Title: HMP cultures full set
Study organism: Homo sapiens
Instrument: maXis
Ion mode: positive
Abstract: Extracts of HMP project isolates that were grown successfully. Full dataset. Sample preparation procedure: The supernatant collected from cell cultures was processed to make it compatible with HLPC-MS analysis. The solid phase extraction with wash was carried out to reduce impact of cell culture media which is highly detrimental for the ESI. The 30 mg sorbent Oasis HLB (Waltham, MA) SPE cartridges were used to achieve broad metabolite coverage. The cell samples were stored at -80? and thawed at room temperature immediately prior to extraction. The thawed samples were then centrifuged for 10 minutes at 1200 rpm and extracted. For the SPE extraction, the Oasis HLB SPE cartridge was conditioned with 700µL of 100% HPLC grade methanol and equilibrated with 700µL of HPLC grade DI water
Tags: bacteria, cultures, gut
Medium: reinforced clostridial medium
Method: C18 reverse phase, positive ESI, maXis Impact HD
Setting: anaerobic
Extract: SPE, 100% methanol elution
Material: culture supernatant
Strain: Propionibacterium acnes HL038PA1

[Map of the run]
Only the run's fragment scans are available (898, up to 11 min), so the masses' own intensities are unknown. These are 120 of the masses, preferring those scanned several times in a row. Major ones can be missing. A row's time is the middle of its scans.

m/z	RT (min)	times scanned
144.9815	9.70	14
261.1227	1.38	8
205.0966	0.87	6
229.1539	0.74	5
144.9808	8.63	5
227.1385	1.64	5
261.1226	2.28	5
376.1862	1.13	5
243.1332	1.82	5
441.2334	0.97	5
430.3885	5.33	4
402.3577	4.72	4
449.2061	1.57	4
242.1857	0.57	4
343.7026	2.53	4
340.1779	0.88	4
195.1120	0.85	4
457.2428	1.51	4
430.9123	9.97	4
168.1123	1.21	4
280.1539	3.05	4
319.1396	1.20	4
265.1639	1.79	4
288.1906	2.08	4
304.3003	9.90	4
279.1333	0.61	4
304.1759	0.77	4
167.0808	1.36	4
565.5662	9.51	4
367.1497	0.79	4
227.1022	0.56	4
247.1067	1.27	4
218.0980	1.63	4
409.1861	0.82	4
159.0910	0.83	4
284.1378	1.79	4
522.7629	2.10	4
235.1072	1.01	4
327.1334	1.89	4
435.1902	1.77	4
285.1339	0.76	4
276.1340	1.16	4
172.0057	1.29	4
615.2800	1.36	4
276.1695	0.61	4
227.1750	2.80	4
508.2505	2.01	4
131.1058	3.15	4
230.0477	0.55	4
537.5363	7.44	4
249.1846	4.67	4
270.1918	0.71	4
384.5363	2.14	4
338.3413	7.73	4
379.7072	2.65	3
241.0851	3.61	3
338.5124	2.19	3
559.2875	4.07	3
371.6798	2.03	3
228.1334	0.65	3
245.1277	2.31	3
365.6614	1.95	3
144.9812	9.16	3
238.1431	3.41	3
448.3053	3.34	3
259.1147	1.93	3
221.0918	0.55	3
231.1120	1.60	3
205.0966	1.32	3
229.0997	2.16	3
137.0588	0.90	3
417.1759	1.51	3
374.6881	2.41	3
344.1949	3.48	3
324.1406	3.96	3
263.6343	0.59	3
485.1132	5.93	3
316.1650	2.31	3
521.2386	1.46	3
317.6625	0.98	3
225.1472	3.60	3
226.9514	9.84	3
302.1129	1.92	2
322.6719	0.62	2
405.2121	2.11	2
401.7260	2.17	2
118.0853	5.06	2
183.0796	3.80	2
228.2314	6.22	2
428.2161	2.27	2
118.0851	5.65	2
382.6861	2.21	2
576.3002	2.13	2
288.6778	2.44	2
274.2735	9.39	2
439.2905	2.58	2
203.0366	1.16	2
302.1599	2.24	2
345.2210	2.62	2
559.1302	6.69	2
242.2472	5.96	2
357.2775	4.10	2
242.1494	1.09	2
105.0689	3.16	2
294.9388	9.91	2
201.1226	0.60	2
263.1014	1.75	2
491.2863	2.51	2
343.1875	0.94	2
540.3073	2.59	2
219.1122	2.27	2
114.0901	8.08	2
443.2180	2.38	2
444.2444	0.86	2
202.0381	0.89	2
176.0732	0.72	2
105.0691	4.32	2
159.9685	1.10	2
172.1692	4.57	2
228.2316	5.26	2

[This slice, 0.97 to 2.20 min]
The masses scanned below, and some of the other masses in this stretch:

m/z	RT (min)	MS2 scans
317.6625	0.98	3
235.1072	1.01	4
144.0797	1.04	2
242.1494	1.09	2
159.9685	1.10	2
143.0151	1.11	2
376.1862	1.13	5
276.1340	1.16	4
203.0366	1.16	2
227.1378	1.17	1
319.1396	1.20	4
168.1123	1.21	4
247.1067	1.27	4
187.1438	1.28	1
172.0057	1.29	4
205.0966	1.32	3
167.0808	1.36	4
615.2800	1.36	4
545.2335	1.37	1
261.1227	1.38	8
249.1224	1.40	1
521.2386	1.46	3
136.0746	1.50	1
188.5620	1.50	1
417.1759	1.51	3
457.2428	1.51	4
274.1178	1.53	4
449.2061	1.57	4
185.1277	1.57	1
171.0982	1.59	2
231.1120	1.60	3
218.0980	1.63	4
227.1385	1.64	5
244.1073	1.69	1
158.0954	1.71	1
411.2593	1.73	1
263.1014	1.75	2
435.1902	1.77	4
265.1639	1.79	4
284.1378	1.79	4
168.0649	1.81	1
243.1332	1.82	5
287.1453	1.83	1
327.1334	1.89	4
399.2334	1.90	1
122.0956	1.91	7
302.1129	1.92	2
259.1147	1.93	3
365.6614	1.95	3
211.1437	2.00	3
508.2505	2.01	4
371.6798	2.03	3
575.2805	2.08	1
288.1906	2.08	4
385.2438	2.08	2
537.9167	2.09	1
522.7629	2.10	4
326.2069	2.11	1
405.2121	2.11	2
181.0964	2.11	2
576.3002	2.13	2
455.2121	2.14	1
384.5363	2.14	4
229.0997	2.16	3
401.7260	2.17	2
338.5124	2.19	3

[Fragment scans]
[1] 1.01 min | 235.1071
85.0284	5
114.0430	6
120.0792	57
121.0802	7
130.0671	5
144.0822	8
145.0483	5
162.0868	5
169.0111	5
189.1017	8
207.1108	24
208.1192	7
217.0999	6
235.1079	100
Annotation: C12H15N2O3+; most likely C12H14N2O3 as [M+H]+. No structure assigned. Confidence 0.84.
Ranked candidates for C12H14N2O3 [M+H]+: CYCLO(-PHE-SER), O=C1NC(Cc2ccccc2)C(=O)NC1CO: 16%; CCC1(c2ccncc2)CC(O)C(=O)NC1=O (in silico): 6%; not listed: 78%
Peak formulas, by exact mass: 85.0284 C4H5O2+; 120.0792 C8H10N+; 189.1017 C11H13N2O+; 207.1108 C11H15N2O2+; 235.1079 precursor

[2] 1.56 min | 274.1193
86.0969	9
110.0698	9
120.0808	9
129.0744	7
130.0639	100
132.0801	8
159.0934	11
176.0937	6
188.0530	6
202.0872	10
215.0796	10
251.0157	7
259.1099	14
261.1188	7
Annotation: C14H16N3O3+; most likely C14H15N3O3 as [M+H]+. No structure assigned. This scan alone may not settle the call. Confidence 0.83.
Peak formulas, by exact mass: 110.0698 C5H8N3+; 120.0808 C8H10N+; 130.0639 C9H8N+; 132.0801 C9H10N+; 202.0872 C12H12NO2+; 215.0796 C12H11N2O2+

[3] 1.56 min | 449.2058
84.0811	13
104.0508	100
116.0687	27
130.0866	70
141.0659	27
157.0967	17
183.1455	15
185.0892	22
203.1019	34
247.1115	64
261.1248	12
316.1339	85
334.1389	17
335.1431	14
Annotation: C18H33N4O7S+; most likely C18H32N4O7S as [M+H]+. No structure assigned. Confidence 0.75.
Ranked candidates for C18H32N4O7S [M+H]+: CSCCC(NC(=O)C(NC(=O)C(N)C(C)O)C(C)O)C(=O)N1CCCC1C(=O)O: 38%; not listed: 62%
Peak formulas, by exact mass: 84.0811 C5H10N+; 130.0866 C6H12NO2+; 141.0659 C6H9N2O2+; 157.0967 C7H13N2O2+; 203.1019 C8H15N2O4+; 247.1115 C10H19N2O3S+; 261.1248 C11H21N2O3S+; 334.1389 C16H20N3O5+; 335.1431 C17H23N2O3S+

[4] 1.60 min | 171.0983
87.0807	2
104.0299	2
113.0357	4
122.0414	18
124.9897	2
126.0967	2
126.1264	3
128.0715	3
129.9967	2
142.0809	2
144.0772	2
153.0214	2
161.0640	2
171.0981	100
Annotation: Unknown.

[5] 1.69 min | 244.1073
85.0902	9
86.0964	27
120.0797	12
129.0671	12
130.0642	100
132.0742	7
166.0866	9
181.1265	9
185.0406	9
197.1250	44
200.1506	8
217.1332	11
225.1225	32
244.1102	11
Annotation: Best ion formula, uncertain: C13H14N3O2+.

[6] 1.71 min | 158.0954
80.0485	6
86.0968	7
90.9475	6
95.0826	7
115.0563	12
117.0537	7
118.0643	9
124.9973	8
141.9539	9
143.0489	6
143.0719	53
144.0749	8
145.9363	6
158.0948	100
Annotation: Best ion formula, uncertain: C11H12N+.

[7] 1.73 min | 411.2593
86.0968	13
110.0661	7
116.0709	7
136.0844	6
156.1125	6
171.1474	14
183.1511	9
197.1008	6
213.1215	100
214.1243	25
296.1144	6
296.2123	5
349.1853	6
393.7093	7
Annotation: [M+H]+ of C20H34N4O5; a weak lead is CC(C)C(N)C(=O)NC(C(=O)N1CCCC1C(=O)N1CCCC1C(=O)O)C(C)C or something close to it. This scan alone may not settle the call. Confidence 0.62.
Peak formulas, by exact mass: 86.0968 C5H12N+; 116.0709 C5H10NO2+; 156.1125 C7H14N3O+; 171.1474 C9H19N2O+; 213.1215 C10H17N2O3+; 296.2123 C19H26N3+; 349.1853 C17H25N4O4+

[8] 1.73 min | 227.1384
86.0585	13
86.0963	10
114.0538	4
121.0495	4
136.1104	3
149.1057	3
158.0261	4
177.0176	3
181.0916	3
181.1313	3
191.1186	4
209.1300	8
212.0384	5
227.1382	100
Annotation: C11H19N2O3+; most likely C11H18N2O3 as [M+H]+. No structure assigned.

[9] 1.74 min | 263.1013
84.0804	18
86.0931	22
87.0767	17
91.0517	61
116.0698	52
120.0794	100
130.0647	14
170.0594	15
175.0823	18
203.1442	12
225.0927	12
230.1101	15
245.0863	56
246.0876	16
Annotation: Best ion formula, uncertain: C13H15N2O4+. This scan alone may not settle the call.

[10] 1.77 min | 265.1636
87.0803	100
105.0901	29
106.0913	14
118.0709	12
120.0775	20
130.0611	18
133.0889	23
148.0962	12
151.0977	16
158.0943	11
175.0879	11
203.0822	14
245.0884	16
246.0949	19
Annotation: Best ion formula, uncertain: C12H25O6+. Confidence 0.69.
Peak formulas, by exact mass: 87.0803 C5H11O+; 105.0901 C5H13O2+

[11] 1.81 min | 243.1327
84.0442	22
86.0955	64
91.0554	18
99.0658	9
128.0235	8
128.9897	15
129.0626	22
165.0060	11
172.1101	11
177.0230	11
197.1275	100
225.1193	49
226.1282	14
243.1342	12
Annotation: C11H19N2O4+; most likely C11H18N2O4 as [M+H]+. No structure assigned. Confidence 0.82.
Ranked candidates for C11H18N2O4 [M+H]+: PyroglutamylIsoleucine, CCC(C)C(NC(=O)C1CCC(=O)N1)C(=O)O: 10%; Pyroglutamylleucine, CC(C)CC(NC(=O)C1CCC(=O)N1)C(=O)O: 10%; not listed: 80%
Peak formulas, by exact mass: 84.0442 C4H6NO+; 86.0955 C5H12N+; 197.1275 C10H17N2O2+; 243.1342 precursor

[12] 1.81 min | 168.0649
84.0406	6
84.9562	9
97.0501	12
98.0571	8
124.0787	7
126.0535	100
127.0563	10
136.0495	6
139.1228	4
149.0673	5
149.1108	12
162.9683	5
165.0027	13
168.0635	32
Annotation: C8H10NO3+; most likely C8H9NO3 as [M+H]+. No structure assigned. Confidence 0.76.
Peak formulas, by exact mass: 126.0535 C6H8NO2+; 168.0635 precursor

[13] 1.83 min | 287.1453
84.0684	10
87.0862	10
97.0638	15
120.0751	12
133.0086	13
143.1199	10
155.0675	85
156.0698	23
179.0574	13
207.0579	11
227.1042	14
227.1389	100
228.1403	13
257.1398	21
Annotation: Best ion formula, uncertain: C12H24NaO6+. Another ion of the same compound would help confirm this. Some main peaks are unassigned, so the spectrum may be mixed.

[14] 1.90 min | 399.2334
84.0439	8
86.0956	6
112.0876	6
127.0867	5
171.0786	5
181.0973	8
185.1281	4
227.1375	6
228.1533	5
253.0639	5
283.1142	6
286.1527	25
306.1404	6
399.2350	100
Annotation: C17H31N6O5+; most likely C17H30N6O5 as [M+H]+. No structure assigned. This scan alone may not settle the call. Confidence 0.71.
Peak formulas, by exact mass: 84.0439 C4H6NO+; 86.0956 C5H12N+; 127.0867 C6H11N2O+; 181.0973 C9H13N2O2+; 185.1281 C9H17N2O2+; 227.1375 C11H19N2O3+; 283.1142 C10H15N6O4+; 399.2350 precursor

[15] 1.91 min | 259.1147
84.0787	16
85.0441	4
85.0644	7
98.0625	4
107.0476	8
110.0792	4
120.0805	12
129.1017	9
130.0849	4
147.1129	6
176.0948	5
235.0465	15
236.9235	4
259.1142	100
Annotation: By mass alone: 120.0805 C8H10N+. Often a marker: 120.0805 (phenylalanine immonium); isomers are possible.

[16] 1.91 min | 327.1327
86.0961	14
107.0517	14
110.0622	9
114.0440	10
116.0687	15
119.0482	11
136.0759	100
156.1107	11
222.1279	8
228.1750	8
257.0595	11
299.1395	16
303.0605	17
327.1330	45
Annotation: C18H19N2O4+; most likely C18H18N2O4 as [M+H]+. No structure assigned. Confidence 0.79.
Ranked candidates for C18H18N2O4 [M+H]+: O=C1NC(Cc2ccc(O)cc2)C(=O)NC1Cc1ccc(O)cc1: 46%; not listed: 54%
Peak formulas, by exact mass: 86.0961 C5H12N+; 119.0482 C8H7O+; 136.0759 C8H10NO+; 222.1279 C16H16N+; 299.1395 C17H19N2O3+; 327.1330 precursor

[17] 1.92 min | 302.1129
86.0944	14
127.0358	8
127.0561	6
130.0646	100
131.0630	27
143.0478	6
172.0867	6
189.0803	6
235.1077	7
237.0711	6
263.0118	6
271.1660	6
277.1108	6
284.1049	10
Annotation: C15H16N3O4+; most likely C15H15N3O4 as [M+H]+. No structure assigned. This scan alone may not settle the call. Confidence 0.77.
Peak formulas, by exact mass: 130.0646 C9H8N+; 143.0478 C10H7O+; 172.0867 C10H10N3+; 235.1077 C12H15N2O3+

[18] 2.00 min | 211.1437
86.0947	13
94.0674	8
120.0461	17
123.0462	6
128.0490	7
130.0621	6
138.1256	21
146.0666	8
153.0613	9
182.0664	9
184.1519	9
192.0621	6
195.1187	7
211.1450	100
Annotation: C11H19N2O2+; most likely C11H18N2O2 as [M+H]+. No structure assigned.

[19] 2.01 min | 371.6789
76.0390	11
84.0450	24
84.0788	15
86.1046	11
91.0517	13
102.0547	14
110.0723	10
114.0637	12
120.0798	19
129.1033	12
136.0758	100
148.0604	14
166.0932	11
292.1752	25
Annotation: By mass alone: 102.0547 C4H8NO2+, 84.0450 C4H6NO+, 76.0390 C2H6NO2+. Often a marker: 84.0450 (glutamate or glutamine fragment); isomers are possible.

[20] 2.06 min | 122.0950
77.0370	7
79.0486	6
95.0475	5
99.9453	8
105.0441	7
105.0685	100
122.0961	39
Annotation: Mass differences fit NH3 to 105.0685.

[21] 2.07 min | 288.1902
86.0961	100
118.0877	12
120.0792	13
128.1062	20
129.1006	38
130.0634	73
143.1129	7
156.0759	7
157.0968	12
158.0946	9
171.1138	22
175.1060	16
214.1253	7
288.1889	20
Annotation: C13H26N3O4+; most likely C13H25N3O4 as [M+H]+. No structure assigned. This scan alone may not settle the call. Confidence 0.93.
Ranked candidates for C13H25N3O4 [M+H]+: Gly-Val-Ile, CCC(C)C(NC(=O)C(NC(=O)CN)C(C)C)C(=O)O: 6%; Gly-Ile-Val, CCC(C)C(NC(=O)CN)C(=O)NC(C(=O)O)C(C)C: 4%; Gly-Val-Leu, CC(C)CC(NC(=O)C(NC(=O)CN)C(C)C)C(=O)O: 4%; Gly-Leu-Val, CC(C)CC(NC(=O)CN)C(=O)NC(C(=O)O)C(C)C: 4%; not listed: 82%
Peak formulas, by exact mass: 86.0961 C5H12N+; 120.0792 C8H10N+; 128.1062 C7H14NO+; 156.0759 C6H10N3O2+; 157.0968 C7H13N2O2+; 175.1060 C7H15N2O3+; 288.1889 precursor

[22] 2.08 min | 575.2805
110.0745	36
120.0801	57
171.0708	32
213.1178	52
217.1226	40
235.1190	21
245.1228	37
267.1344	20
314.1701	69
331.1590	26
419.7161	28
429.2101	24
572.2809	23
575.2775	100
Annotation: [M+H]+ of C27H38N6O8; a weak lead is NC(=O)CCC(NC(=O)C1CCCN1C(=O)C1CCCN1C(=O)C(N)Cc1ccccc1)C(=O)NC(CO)C(=O)O or something close to it. Confidence 0.69. Class: Polypeptides. This scan alone may not settle the call.
Peak formulas, by exact mass: 120.0801 C8H10N+; 213.1178 C5H17N4O5+; 217.1226 C14H17O2+; 235.1190 C11H15N4O2+; 245.1228 C9H17N4O4+; 314.1701 C14H24N3O5+; 331.1590 C13H23N4O6+; 575.2775 precursor

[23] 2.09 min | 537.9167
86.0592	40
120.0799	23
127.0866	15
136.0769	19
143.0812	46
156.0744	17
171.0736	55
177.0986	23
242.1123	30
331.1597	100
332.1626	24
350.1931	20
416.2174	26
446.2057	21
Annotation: By mass alone: 86.0592 C4H8NO+.

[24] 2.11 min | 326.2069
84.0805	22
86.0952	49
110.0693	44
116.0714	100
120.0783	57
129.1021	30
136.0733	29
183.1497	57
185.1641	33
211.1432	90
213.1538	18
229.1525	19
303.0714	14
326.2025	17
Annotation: Best ion formula, uncertain: C16H28N3O4+. Confidence 0.60.
Ranked candidates for C16H27N3O4 [M+H]+: Pro-Leu-Pro, CC(C)CC(NC(=O)C1CCCN1)C(=O)N1CCCC1C(=O)O: 12%; Pro-Ile-Pro, CCC(C)C(NC(=O)C1CCCN1)C(=O)N1CCCC1C(=O)O: 10%; Leu-Pro-Pro, CC(C)CC(N)C(=O)N1CCCC1C(=O)N1CCCC1C(=O)O: 5%; not listed: 73%
Peak formulas, by exact mass: 84.0805 C5H10N+; 86.0952 C5H12N+; 116.0714 C5H10NO2+; 129.1021 C6H13N2O+; 183.1497 C10H19N2O+; 185.1641 C10H21N2O+; 211.1432 C11H19N2O2+; 229.1525 C11H21N2O3+

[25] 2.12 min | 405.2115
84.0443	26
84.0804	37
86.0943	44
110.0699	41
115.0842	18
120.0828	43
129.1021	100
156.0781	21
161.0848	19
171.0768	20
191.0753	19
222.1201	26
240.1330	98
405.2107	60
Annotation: Best ion formula, uncertain: C20H29N4O5+. This scan alone may not settle the call. Confidence 0.77.
Peak formulas, by exact mass: 84.0443 C4H6NO+; 84.0804 C5H10N+; 110.0699 C5H8N3+; 129.1021 C6H13N2O+; 171.0768 C7H11N2O3+; 240.1330 C11H18N3O3+; 405.2107 precursor

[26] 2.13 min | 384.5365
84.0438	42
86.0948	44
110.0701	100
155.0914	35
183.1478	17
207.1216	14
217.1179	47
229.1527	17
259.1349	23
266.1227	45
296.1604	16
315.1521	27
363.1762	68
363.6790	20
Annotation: By mass alone: 84.0438 C4H6NO+. Often a marker: 84.0438 (glutamate or glutamine fragment); isomers are possible.

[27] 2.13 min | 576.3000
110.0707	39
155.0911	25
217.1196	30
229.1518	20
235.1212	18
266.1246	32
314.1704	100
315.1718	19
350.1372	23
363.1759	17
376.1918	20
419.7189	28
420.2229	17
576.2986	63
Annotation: Best ion formula, uncertain: C28H42N5O8+. This scan alone may not settle the call. Confidence 0.62.
Peak formulas, by exact mass: 110.0707 C5H8N3+; 155.0911 C6H11N4O+; 217.1196 C12H15N3O+•; 235.1212 C16H15N2+; 314.1704 C14H24N3O5+; 350.1372 C18H22O7+•; 363.1759 C15H27N2O8+; 376.1918 C15H28N4O7+•; 420.2229 C20H30N5O5+; 576.2986 precursor

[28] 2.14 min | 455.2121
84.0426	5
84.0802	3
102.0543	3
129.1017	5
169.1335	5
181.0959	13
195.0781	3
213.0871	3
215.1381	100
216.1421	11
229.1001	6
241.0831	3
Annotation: Best ion formula, uncertain: C20H31N4O8+. Confidence 0.89.
Peak formulas, by exact mass: 129.1017 C6H13N2O+; 169.1335 C9H17N2O+; 181.0959 C9H13N2O2+; 215.1381 C10H19N2O3+; 229.1001 C18H13+

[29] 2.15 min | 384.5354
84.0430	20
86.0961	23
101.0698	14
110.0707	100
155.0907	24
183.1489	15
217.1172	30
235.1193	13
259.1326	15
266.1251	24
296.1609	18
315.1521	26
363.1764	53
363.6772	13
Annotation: By mass alone: 101.0698 C4H9N2O+, 86.0961 C5H12N+. Often a marker: 86.0961 (leucine or isoleucine immonium); isomers are possible.

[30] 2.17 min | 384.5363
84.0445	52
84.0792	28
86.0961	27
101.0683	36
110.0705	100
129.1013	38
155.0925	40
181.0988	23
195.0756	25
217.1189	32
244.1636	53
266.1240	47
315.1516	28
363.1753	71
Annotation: By mass alone: 86.0961 C5H12N+, 84.0445 C4H6NO+. Often a marker: 86.0961 (leucine or isoleucine immonium), 84.0445 (glutamate or glutamine fragment); isomers are possible.

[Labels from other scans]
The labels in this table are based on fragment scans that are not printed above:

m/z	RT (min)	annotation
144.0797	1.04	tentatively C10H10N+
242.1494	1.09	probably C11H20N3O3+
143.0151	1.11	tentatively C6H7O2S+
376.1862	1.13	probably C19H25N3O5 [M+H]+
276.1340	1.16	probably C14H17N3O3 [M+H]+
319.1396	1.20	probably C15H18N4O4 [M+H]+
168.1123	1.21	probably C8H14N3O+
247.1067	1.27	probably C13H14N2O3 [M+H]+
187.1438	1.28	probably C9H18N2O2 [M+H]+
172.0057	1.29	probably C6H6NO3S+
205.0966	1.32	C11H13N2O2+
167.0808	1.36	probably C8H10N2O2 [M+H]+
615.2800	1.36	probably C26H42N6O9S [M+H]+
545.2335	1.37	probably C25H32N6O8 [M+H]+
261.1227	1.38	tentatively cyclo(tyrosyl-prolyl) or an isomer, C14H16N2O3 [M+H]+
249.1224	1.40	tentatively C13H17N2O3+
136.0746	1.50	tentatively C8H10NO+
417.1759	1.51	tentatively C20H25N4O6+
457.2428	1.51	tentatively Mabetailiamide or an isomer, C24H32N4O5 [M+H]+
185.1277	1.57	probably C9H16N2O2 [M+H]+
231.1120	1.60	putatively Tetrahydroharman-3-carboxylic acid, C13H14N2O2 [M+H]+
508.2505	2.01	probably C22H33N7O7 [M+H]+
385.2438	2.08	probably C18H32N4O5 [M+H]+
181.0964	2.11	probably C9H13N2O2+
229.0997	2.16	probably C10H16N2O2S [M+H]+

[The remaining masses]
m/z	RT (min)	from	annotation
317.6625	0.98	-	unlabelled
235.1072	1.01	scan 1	probably C12H14N2O3 [M+H]+
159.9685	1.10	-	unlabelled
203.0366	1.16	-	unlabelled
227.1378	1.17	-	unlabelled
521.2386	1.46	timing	probably [2M+H]+ of the molecule that gives 261.1227 (tentatively cyclo(tyrosyl-prolyl) or an isomer)
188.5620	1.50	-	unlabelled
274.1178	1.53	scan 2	probably C14H15N3O3 [M+H]+
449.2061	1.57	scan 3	probably C18H32N4O7S [M+H]+
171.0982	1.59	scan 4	unlabelled
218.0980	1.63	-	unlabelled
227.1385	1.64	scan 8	probably C11H18N2O3 [M+H]+
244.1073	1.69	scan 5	tentatively C13H14N3O2+
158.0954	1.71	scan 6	tentatively C11H12N+
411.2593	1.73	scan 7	tentatively CC(C)C(N)C(=O)NC(C(=O)N1CCCC1C(=O)N1CCCC1C(=O)O)C(C)C or an isomer, C20H34N4O5 [M+H]+
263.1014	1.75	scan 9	tentatively C13H15N2O4+
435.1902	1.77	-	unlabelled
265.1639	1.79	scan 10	tentatively C12H25O6+
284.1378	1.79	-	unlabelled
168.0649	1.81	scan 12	probably C8H9NO3 [M+H]+
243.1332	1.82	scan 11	probably C11H18N2O4 [M+H]+
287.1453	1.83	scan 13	tentatively C12H24NaO6+ (the spectrum may be mixed)
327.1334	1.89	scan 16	probably C18H18N2O4 [M+H]+
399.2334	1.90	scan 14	probably C17H30N6O5 [M+H]+
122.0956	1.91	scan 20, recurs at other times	unlabelled (perhaps background, or a peak's tail)
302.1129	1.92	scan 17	probably C15H15N3O4 [M+H]+
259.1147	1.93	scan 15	unlabelled
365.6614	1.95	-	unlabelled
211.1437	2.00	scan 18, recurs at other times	probably C11H18N2O2 [M+H]+ (perhaps background, or a peak's tail)
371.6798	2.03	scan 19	unlabelled
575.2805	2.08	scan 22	tentatively NC(=O)CCC(NC(=O)C1CCCN1C(=O)C1CCCN1C(=O)C(N)Cc1ccccc1)C(=O)NC(CO)C(=O)O or an isomer, C27H38N6O8 [M+H]+
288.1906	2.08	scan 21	probably C13H25N3O4 [M+H]+
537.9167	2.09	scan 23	unlabelled
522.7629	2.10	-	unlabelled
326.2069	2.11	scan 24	tentatively C16H28N3O4+
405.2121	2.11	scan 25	tentatively C20H29N4O5+
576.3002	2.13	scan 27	tentatively C28H42N5O8+
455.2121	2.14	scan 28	tentatively C20H31N4O8+
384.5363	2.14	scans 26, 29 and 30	unlabelled
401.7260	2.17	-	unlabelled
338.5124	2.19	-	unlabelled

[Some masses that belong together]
- At 1.38 min, 2 masses probably come from one molecule, tentatively cyclo(tyrosyl-prolyl) or an isomer (C14H16N2O3): 261.1227 [M+H]+ and 521.2386 [2M+H]+.